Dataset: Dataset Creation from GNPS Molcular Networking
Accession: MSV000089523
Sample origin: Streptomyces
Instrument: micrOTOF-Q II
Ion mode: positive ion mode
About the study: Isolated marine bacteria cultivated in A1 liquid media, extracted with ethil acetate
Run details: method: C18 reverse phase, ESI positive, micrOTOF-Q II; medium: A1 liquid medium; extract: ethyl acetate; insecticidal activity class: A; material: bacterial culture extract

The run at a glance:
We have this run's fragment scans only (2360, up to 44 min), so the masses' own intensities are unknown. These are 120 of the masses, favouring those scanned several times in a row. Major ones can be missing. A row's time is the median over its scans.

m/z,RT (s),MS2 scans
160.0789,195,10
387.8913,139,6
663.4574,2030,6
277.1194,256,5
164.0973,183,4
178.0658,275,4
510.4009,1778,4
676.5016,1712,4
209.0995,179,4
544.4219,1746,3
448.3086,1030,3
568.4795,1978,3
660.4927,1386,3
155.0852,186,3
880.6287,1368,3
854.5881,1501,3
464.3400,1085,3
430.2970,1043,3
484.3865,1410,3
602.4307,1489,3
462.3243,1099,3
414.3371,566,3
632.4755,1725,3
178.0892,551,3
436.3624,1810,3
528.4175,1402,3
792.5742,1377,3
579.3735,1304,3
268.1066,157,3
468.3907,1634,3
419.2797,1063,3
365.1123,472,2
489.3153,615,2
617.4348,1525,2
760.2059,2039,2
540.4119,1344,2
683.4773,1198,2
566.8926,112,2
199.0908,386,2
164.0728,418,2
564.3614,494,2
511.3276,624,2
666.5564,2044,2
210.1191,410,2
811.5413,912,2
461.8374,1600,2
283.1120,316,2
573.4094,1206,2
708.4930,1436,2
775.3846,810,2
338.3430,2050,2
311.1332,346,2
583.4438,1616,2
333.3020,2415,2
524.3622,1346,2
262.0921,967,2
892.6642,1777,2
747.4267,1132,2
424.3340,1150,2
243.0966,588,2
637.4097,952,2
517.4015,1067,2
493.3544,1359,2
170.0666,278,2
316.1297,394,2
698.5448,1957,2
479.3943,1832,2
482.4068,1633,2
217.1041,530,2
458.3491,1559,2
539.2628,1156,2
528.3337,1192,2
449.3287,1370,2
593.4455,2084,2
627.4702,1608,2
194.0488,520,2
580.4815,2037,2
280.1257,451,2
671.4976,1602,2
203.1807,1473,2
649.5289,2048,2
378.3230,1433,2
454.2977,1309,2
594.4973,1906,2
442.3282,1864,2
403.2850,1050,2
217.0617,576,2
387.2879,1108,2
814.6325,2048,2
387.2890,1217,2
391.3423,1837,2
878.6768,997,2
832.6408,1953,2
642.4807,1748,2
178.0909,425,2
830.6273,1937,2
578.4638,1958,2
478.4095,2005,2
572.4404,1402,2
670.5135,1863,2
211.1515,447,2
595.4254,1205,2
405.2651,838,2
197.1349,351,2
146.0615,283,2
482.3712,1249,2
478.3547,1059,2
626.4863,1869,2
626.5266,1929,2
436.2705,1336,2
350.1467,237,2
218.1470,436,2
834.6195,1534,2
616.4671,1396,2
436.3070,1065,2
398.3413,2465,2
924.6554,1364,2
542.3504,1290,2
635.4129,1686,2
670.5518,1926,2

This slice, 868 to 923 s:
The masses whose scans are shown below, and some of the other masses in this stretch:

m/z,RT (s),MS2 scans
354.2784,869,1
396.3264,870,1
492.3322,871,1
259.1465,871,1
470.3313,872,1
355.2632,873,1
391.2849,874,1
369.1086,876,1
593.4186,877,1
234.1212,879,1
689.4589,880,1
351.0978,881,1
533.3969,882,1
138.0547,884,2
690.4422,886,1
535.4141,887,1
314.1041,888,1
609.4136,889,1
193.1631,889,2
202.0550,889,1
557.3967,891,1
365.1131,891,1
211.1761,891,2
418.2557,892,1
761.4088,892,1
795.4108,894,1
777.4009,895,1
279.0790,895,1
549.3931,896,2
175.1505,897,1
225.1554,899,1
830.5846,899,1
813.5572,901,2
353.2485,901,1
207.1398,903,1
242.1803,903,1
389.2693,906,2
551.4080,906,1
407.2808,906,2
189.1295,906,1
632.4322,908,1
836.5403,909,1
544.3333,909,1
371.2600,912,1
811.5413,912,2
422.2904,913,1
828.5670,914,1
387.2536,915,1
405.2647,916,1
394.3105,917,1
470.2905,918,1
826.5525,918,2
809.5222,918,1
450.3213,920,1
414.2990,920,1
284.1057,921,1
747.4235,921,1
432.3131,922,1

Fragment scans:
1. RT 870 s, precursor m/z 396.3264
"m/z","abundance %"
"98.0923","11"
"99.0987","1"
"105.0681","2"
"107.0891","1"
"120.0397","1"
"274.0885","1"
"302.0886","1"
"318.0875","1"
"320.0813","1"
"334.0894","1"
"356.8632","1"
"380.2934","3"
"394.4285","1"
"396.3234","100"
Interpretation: C27H42NO+; most likely C27H41NO as [M+H]+. No structure assigned.

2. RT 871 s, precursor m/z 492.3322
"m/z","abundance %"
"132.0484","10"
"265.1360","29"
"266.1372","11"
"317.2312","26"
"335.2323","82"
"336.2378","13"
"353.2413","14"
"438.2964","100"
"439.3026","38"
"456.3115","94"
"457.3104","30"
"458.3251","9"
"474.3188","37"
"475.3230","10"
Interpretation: Neutral losses: H2O to 474.3188, 3 H2O to 438.2964.

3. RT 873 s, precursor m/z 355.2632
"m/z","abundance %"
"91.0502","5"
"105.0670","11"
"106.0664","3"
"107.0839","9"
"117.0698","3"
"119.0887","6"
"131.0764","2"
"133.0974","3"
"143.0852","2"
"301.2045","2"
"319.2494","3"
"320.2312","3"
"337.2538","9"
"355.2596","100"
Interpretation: Best ion formula, uncertain: C24H35O2+. This ion alone may not settle the call.

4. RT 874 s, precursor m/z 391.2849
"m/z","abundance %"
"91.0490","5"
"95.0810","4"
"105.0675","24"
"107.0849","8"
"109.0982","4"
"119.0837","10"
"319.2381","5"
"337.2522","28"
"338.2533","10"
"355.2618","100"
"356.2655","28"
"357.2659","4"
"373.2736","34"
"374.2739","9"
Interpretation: [M+H-H2O]+ of C24H40O5; probably cholic acid, CC(CCC(=O)O)C1CCC2C3C(O)CC4CC(O)CCC4(C)C3CC(O)C12C or a near isomer. (p = 0.76).
Fragment ions: m/z 105.0675 C8H9+ | m/z 107.0849 C8H11+ | m/z 119.0837 C9H11+ | m/z 319.2381 C24H31+ | m/z 337.2522 C24H33O+ (loss of 3 H2O) | m/z 355.2618 C24H35O2+ (loss of 2 H2O) | m/z 373.2736 C24H37O3+ (loss of H2O)

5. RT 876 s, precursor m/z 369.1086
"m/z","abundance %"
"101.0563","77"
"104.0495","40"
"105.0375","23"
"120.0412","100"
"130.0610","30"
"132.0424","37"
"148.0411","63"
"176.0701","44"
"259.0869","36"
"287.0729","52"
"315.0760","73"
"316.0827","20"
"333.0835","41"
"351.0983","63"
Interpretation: Neutral losses: 2 H2O to 333.0835, 3 H2O to 315.0760. Small ions: 104.0495 C7H6N+.

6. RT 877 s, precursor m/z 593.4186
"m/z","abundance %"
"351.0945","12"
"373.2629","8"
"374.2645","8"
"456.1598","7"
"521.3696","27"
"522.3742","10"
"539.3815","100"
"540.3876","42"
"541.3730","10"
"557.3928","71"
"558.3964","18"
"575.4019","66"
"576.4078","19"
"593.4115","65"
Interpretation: Neutral losses: H2O to 575.4019, 2 H2O to 557.3928, 3 H2O to 539.3815.

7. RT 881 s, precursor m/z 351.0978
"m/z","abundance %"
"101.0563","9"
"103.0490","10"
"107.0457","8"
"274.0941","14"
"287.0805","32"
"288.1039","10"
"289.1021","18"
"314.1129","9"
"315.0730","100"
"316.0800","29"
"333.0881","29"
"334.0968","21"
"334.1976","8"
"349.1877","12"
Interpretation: Candidate ion formulas, none certain: C11H19N4O7S+, score 0.11. Neutral losses: 2 H2O to 315.0730, CH2O2 + H2O to 287.0805.

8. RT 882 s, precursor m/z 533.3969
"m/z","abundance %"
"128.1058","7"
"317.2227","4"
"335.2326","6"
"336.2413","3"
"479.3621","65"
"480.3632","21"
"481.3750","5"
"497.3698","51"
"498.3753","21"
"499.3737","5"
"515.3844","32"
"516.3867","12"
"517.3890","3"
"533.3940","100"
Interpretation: C31H53N2O5+; most likely C31H52N2O5 as [M+H]+. No structure assigned. (p = 0.90). Class: Steroids and steroid derivatives.
Fragment ions: m/z 128.1058 C7H14NO+ | m/z 317.2227 C19H29N2O2+ | m/z 335.2326 C19H31N2O3+ | m/z 479.3621 C31H47N2O2+ (loss of 3 H2O) | m/z 497.3698 C31H49N2O3+ (loss of 2 H2O) | m/z 515.3844 C31H51N2O4+ (loss of H2O) | m/z 533.3940 C31H53N2O5+ (precursor)
Candidates for C31H52N2O5 [M+H]+, with the chance of each: 19% CC(=O)NCCCCCNC(=O)CCC(C)C1CCC2C3C(=O)CC4CC(O)CCC4(C)C3CC(O)C12C (in silico) | 81% not listed

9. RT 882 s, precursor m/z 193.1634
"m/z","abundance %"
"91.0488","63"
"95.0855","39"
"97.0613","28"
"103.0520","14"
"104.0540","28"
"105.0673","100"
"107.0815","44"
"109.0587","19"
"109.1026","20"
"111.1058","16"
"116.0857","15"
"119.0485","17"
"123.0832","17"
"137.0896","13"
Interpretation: Not annotated.

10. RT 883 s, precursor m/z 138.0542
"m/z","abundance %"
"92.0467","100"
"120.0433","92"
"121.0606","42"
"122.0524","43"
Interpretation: Best ion formula, uncertain: C7H8NO2+.

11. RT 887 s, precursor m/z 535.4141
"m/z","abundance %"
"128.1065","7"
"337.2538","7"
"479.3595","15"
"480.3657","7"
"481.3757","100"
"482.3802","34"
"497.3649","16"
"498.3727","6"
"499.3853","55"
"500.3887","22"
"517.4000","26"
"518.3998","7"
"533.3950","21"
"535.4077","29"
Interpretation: C31H55N2O5+; most likely C31H54N2O5 as [M+H]+. No structure assigned. (p = 0.96). Class: Steroids and steroid derivatives.
Fragment ions: m/z 128.1065 C7H14NO+ | m/z 481.3757 C31H49N2O2+ (loss of 3 H2O) | m/z 499.3853 C31H51N2O3+ (loss of 2 H2O) | m/z 517.4000 C31H53N2O4+ (loss of H2O) | m/z 535.4077 C31H55N2O5+ (precursor)
Candidates for C31H54N2O5 [M+H]+, with the chance of each: 10% N-acetyl-cadaverine-CA, CC(=O)NCCCCCNC(=O)CCC(C)C1CCC2C3C(O)CC4CC(O)CCC4(C)C3CC(O)C12C (in silico) | 4% CC(=O)NCCCCCNC(=O)CCC(C)C1CCC2C3C(O)C(O)C4CC(O)CCC4(C)C3CCC12C (in silico) | 86% not listed

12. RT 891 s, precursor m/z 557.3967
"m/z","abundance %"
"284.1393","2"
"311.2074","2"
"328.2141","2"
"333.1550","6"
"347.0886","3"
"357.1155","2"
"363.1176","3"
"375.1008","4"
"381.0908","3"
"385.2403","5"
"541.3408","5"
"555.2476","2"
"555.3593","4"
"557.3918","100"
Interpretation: Appears at about the same time as scan 11, and together they fit one molecule, C31H54N2O5, as [M+H]+ there and [M+Na]+ here. So this ion is probably C31H54N2NaO5+.

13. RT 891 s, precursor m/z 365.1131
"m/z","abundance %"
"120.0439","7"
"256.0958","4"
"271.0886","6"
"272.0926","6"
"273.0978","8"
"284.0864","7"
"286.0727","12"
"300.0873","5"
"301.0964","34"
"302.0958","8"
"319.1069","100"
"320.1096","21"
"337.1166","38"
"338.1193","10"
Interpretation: Best ion formula, uncertain: C20H17N2O5+. (p = 0.65).
Fragment ions: m/z 120.0439 C7H6NO+ | m/z 300.0873 C16H14NO5+ (loss of C4H3N) | m/z 301.0964 C19H13N2O2+ (loss of CH2O2 + H2O) | m/z 319.1069 C19H15N2O3+ (loss of CH2O2) | m/z 337.1166 C19H17N2O4+ (loss of CO)
Candidates for C20H16N2O5 [M+H]+, with the chance of each: 21% COc1cc(-c2nc(C(=O)O)cc3c2[nH]c2ccccc23)cc(OC)c1O | 79% not listed

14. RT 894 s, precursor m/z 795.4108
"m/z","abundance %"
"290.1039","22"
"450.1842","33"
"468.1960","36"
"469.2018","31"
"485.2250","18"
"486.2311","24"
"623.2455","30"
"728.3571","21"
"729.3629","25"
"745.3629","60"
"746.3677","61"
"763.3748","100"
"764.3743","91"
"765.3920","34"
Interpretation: Neutral losses: CH2O to 765.3920, CH4O to 763.3748.

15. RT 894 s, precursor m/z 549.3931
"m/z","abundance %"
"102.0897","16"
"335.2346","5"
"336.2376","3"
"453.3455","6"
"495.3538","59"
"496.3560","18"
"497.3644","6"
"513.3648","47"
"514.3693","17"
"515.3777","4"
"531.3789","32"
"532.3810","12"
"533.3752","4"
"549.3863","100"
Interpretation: Best ion formula, uncertain: C31H53N2O6+. (p = 0.68). Class: Steroids and steroid derivatives.
Fragment ions: m/z 102.0897 C5H12NO+ | m/z 335.2346 C19H31N2O3+ | m/z 336.2376 C16H34NO6+ | m/z 453.3455 C29H45N2O2+ | m/z 495.3538 C31H47N2O3+ (loss of 3 H2O) | m/z 513.3648 C31H49N2O4+ (loss of 2 H2O) | m/z 531.3789 C31H51N2O5+ (loss of H2O) | m/z 549.3863 C31H53N2O6+ (precursor)

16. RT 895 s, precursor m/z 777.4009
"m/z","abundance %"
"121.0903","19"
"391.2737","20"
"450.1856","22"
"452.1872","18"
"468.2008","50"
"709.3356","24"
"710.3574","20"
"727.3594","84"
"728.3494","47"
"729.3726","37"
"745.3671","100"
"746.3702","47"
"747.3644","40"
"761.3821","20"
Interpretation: Neutral losses: CH4O to 745.3671, C5H8 to 709.3356.

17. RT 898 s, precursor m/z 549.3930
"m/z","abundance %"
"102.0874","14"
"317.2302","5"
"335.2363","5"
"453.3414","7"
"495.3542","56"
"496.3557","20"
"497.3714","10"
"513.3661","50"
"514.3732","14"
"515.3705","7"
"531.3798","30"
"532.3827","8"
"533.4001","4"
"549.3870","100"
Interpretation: Best ion formula, uncertain: C31H53N2O6+. (p = 0.68). Class: Steroids and steroid derivatives.
Fragment ions: m/z 317.2302 C17H33O5+ | m/z 495.3542 C31H47N2O3+ (loss of 3 H2O) | m/z 513.3661 C31H49N2O4+ (loss of 2 H2O) | m/z 531.3798 C31H51N2O5+ (loss of H2O) | m/z 549.3870 C31H53N2O6+ (precursor)

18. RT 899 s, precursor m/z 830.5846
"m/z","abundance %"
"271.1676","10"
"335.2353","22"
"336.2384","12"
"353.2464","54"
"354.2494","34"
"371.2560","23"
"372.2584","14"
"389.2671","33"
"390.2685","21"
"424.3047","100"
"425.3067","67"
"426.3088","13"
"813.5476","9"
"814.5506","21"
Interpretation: [2M+NH4]+ of C24H38O5; a weak lead is 3-alpha-7-beta-12-keto, CC(CCC(=O)O)C1CCC2C3C(O)CC4CC(O)CCC4(C)C3CC(=O)C12C or something close to it. This ion alone may not settle the call. (p = 0.56).
Fragment ions: m/z 271.1676 C18H23O2+ | m/z 335.2353 C24H31O+ | m/z 336.2384 C16H34NO6+ | m/z 353.2464 C24H33O2+ | m/z 354.2494 C16H36NO7+ | m/z 371.2560 C24H35O3+ | m/z 389.2671 C24H37O4+ | m/z 424.3047 C24H42NO5+ | m/z 813.5476 C48H77O10+ (loss of NH3) | m/z 814.5506 C47H76NO10+ (loss of CH4)

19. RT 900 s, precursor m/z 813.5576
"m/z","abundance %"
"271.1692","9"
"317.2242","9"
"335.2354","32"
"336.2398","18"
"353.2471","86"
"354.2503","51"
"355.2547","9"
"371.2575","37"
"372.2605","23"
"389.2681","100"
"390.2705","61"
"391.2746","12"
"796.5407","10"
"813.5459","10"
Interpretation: Appears at about the same time as scan 18, and together they fit one molecule, C24H38O5, as [2M+NH4]+ there and [2M+H]+ here. So this ion is probably C48H77O10+.
Fragment ions: m/z 271.1692 C18H23O2+ | m/z 317.2242 C24H29+ | m/z 335.2354 C24H31O+ | m/z 353.2471 C24H33O2+ | m/z 371.2575 C24H35O3+ | m/z 389.2681 C24H37O4+ | m/z 813.5459 C48H77O10+ (precursor)

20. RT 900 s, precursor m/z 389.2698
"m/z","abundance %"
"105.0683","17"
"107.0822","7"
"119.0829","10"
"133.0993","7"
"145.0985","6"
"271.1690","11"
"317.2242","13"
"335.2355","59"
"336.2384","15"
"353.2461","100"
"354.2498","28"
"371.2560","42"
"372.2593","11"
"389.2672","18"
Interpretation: C24H37O4+; most likely C24H36O4 as [M+H]+. No structure assigned. (p = 0.79). Class: Steroids and steroid derivatives.
Fragment ions: m/z 105.0683 C8H9+ | m/z 133.0993 C10H13+ | m/z 271.1690 C18H23O2+ | m/z 317.2242 C24H29+ | m/z 335.2355 C24H31O+ (loss of 3 H2O) | m/z 353.2461 C24H33O2+ (loss of 2 H2O) | m/z 371.2560 C24H35O3+ (loss of H2O) | m/z 389.2672 C24H37O4+ (precursor)

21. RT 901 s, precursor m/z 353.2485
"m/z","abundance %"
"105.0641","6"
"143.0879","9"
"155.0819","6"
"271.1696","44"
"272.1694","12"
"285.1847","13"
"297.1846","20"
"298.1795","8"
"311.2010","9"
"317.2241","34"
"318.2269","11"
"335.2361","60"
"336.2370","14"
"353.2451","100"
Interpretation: The ion is C24H33O2+. (p = 0.97).
Fragment ions: m/z 271.1696 C18H23O2+ (loss of C6H10) | m/z 285.1847 C19H25O2+ (loss of C5H8) | m/z 297.1846 C20H25O2+ (loss of C4H8) | m/z 311.2010 C21H27O2+ (loss of C3H6) | m/z 317.2241 C24H29+ (loss of 2 H2O) | m/z 335.2361 C24H31O+ (loss of H2O) | m/z 353.2451 C24H33O2+ (precursor)

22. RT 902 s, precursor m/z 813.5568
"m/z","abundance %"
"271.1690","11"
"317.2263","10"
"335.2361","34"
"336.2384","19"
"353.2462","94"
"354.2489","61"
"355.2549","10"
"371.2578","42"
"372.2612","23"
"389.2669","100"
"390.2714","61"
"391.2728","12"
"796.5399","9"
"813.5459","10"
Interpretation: Comes out with scan 18, and together they fit one molecule, C24H38O5, as [2M+NH4]+ there and [2M+H]+ here. That would make the ion C48H77O10+.
Fragment ions: m/z 271.1690 C18H23O2+ | m/z 317.2263 C24H29+ | m/z 335.2361 C24H31O+ | m/z 353.2462 C24H33O2+ | m/z 371.2578 C24H35O3+ | m/z 389.2669 C24H37O4+ | m/z 813.5459 C48H77O10+ (precursor)

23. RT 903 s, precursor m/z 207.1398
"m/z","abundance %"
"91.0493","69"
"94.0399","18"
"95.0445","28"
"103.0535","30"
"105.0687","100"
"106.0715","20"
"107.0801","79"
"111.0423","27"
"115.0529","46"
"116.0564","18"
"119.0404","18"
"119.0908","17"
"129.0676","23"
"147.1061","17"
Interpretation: Best ion formula, uncertain: C13H19O2+. Some main peaks are unassigned, so the spectrum may be mixed.

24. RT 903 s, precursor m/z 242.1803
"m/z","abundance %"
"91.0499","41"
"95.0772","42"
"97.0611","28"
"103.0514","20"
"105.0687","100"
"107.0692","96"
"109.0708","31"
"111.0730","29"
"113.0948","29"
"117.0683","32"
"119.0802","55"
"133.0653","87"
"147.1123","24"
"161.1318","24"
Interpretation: Unknown.

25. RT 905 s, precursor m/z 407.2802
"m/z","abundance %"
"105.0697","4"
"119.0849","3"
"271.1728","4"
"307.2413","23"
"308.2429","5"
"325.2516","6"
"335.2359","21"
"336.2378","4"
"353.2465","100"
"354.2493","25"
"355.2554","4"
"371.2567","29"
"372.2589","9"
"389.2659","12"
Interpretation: The ion is C24H39O5+. (p = 1.00).
Fragment ions: m/z 105.0697 C8H9+ | m/z 307.2413 C23H31+ | m/z 325.2516 C23H33O+ | m/z 335.2359 C24H31O+ | m/z 353.2465 C24H33O2+ (loss of 3 H2O) | m/z 371.2567 C24H35O3+ (loss of 2 H2O) | m/z 389.2659 C24H37O4+ (loss of H2O)

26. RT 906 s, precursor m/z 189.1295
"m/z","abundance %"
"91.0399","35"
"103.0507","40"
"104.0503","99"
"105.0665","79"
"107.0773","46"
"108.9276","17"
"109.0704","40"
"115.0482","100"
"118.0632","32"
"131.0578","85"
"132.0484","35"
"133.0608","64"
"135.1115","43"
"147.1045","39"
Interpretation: Best ion formula, uncertain: C13H17O+. This spectrum alone may not be enough to confirm it. Some main peaks are unassigned, so the spectrum may be mixed.

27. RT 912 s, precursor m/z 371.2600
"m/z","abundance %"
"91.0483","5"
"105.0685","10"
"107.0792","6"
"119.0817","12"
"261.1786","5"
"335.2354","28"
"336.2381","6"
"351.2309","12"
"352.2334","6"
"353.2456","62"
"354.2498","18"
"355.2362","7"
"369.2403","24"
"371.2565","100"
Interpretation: The ion is C24H35O3+. (p = 0.97).
Fragment ions: m/z 105.0685 C8H9+ | m/z 335.2354 C24H31O+ (loss of 2 H2O) | m/z 353.2456 C24H33O2+ (loss of H2O) | m/z 371.2565 C24H35O3+ (precursor)

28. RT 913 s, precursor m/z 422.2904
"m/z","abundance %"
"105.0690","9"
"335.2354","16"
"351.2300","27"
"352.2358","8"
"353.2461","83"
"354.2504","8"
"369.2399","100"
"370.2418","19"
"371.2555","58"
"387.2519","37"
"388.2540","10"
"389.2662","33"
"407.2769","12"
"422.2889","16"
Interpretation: C24H40NO5+; most likely C24H36O5 as [M+NH4]+. No structure assigned.

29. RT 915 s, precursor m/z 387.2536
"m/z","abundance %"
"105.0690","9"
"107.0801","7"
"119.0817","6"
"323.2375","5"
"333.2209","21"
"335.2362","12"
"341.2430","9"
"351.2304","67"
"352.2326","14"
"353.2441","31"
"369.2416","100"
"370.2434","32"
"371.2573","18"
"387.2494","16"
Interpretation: The ion is C24H35O4+. (p = 0.99).
Fragment ions: m/z 105.0690 C8H9+ | m/z 323.2375 C23H31O+ (loss of CH2O2 + H2O) | m/z 333.2209 C24H29O+ (loss of 3 H2O) | m/z 341.2430 C23H33O2+ (loss of CH2O2) | m/z 351.2304 C24H31O2+ (loss of 2 H2O) | m/z 369.2416 C24H33O3+ (loss of H2O) | m/z 387.2494 C24H35O4+ (precursor)
Candidates for C24H34O4 [M+H]+, with the chance of each: 12% 3,12-Dioxo-5beta-chol-14-en-24-oic Acid, CC(CCC(=O)O)C1CC=C2C3CCC4CC(=O)CCC4(C)C3CC(=O)C21C | 88% not listed

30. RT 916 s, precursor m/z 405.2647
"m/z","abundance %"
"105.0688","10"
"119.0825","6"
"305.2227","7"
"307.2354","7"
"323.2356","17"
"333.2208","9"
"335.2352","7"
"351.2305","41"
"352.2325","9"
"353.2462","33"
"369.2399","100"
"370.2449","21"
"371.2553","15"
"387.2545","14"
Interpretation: Appears at about the same time as scan 28, and together they fit one molecule, C24H36O5, as [M+NH4]+ there and [M+H]+ here. The ion is then C24H37O5+.
Fragment ions: m/z 105.0688 C8H9+ | m/z 305.2227 C23H29+ | m/z 323.2356 C23H31O+ | m/z 333.2208 C24H29O+ | m/z 351.2305 C24H31O2+ (loss of 3 H2O) | m/z 369.2399 C24H33O3+ (loss of 2 H2O) | m/z 387.2545 C24H35O4+ (loss of H2O)

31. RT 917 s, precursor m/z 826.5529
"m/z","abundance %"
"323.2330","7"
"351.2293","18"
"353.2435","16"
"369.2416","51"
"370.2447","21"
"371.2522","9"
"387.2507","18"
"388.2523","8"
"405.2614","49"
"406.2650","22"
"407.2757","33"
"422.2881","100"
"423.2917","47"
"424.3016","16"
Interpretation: Elutes with scan 28, and the two masses fit one molecule, C24H36O5, as [M+NH4]+ there and [2M+NH4]+ here. That would make the ion C48H76NO10+.
Fragment ions: m/z 323.2330 C23H31O+ | m/z 351.2293 C24H31O2+ | m/z 353.2435 C24H33O2+ | m/z 369.2416 C24H33O3+ | m/z 371.2522 C24H35O3+ | m/z 387.2507 C24H35O4+ | m/z 405.2614 C24H37O5+ | m/z 422.2881 C24H40NO5+

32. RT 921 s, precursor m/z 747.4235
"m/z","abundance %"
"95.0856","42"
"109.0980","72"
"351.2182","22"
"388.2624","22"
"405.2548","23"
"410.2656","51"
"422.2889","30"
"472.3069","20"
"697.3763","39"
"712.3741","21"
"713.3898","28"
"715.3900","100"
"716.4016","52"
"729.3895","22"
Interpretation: Neutral losses: CH4O to 715.3900, H2O + NH3 to 712.3741. Small ions: 95.0856 C7H11+.

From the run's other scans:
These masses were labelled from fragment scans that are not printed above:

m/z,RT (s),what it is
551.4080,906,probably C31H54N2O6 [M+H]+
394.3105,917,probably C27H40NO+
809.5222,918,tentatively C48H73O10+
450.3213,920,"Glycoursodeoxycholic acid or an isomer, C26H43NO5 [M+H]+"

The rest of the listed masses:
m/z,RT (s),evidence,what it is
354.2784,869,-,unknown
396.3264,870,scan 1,probably C27H41NO [M+H]+
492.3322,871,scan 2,unknown
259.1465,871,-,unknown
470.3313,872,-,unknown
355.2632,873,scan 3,tentatively C24H35O2+
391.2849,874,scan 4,"likely cholic acid or an isomer, C24H40O5 [M+H-H2O]+"
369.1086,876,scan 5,unknown
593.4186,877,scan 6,unknown
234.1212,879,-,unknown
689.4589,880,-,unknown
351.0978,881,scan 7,unknown
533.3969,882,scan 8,probably C31H52N2O5 [M+H]+
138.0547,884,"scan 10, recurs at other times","tentatively C7H8NO2+ (perhaps background, or a peak's tail)"
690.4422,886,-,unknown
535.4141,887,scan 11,probably C31H54N2O5 [M+H]+
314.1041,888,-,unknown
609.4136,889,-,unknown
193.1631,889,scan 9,unknown
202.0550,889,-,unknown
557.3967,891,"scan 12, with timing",probably [M+Na]+ of the molecule that gives 535.4141 (C31H54N2O5)
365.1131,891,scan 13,tentatively C20H17N2O5+
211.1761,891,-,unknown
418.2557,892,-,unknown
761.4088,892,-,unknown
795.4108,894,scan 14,unknown
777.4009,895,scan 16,unknown
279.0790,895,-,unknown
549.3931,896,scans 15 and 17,tentatively C31H53N2O6+
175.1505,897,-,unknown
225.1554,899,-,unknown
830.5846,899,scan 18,"tentatively 3-alpha-7-beta-12-keto or an isomer, C24H38O5 [2M+NH4]+"
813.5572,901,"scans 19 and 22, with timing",probably [2M+H]+ of the molecule that gives 830.5846 (tentatively 3-alpha-7-beta-12-keto or an isomer)
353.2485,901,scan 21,C24H33O2+
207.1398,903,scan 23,tentatively C13H19O2+ (the spectrum may be mixed)
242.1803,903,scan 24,unknown
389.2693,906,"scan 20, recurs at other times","probably C24H36O4 [M+H]+ (perhaps background, or a peak's tail)"
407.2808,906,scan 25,C24H39O5+
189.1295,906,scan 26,tentatively C13H17O+ (the spectrum may be mixed)
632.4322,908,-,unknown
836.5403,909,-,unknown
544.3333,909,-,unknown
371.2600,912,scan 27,C24H35O3+
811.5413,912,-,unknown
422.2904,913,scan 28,probably C24H36O5 [M+NH4]+
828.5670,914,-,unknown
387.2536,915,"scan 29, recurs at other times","C24H35O4+ (perhaps background, or a peak's tail)"
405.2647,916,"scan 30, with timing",probably [M+H]+ of the molecule that gives 422.2904 (C24H36O5)
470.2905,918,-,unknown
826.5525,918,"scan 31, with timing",probably [2M+NH4]+ of the molecule that gives 422.2904 (C24H36O5)
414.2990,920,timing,probably [M+H-2H2O]+ of the molecule that gives 450.3213 (Glycoursodeoxycholic acid or an isomer)
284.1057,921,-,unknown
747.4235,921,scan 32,unknown
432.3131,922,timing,probably [M+H-H2O]+ of the molecule that gives 450.3213 (Glycoursodeoxycholic acid or an isomer)

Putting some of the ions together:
- At 887 s, 2 masses probably come from one molecule, C31H54N2O5: 535.4141 [M+H]+ and 557.3967 [M+Na]+.
- At 899 s, 2 masses probably come from one molecule, tentatively 3-alpha-7-beta-12-keto or an isomer (C24H38O5): 830.5846 [2M+NH4]+ and 813.5572 [2M+H]+.
- At 913 s, 3 masses probably come from one molecule, C24H36O5: 422.2904 [M+NH4]+, 405.2647 [M+H]+ and 826.5525 [2M+NH4]+.
- At 920 s, 3 masses probably come from one molecule, Glycoursodeoxycholic acid or an isomer (C26H43NO5): 450.3213 [M+H]+, 432.3131 [M+H-H2O]+ and 414.2990 [M+H-2H2O]+.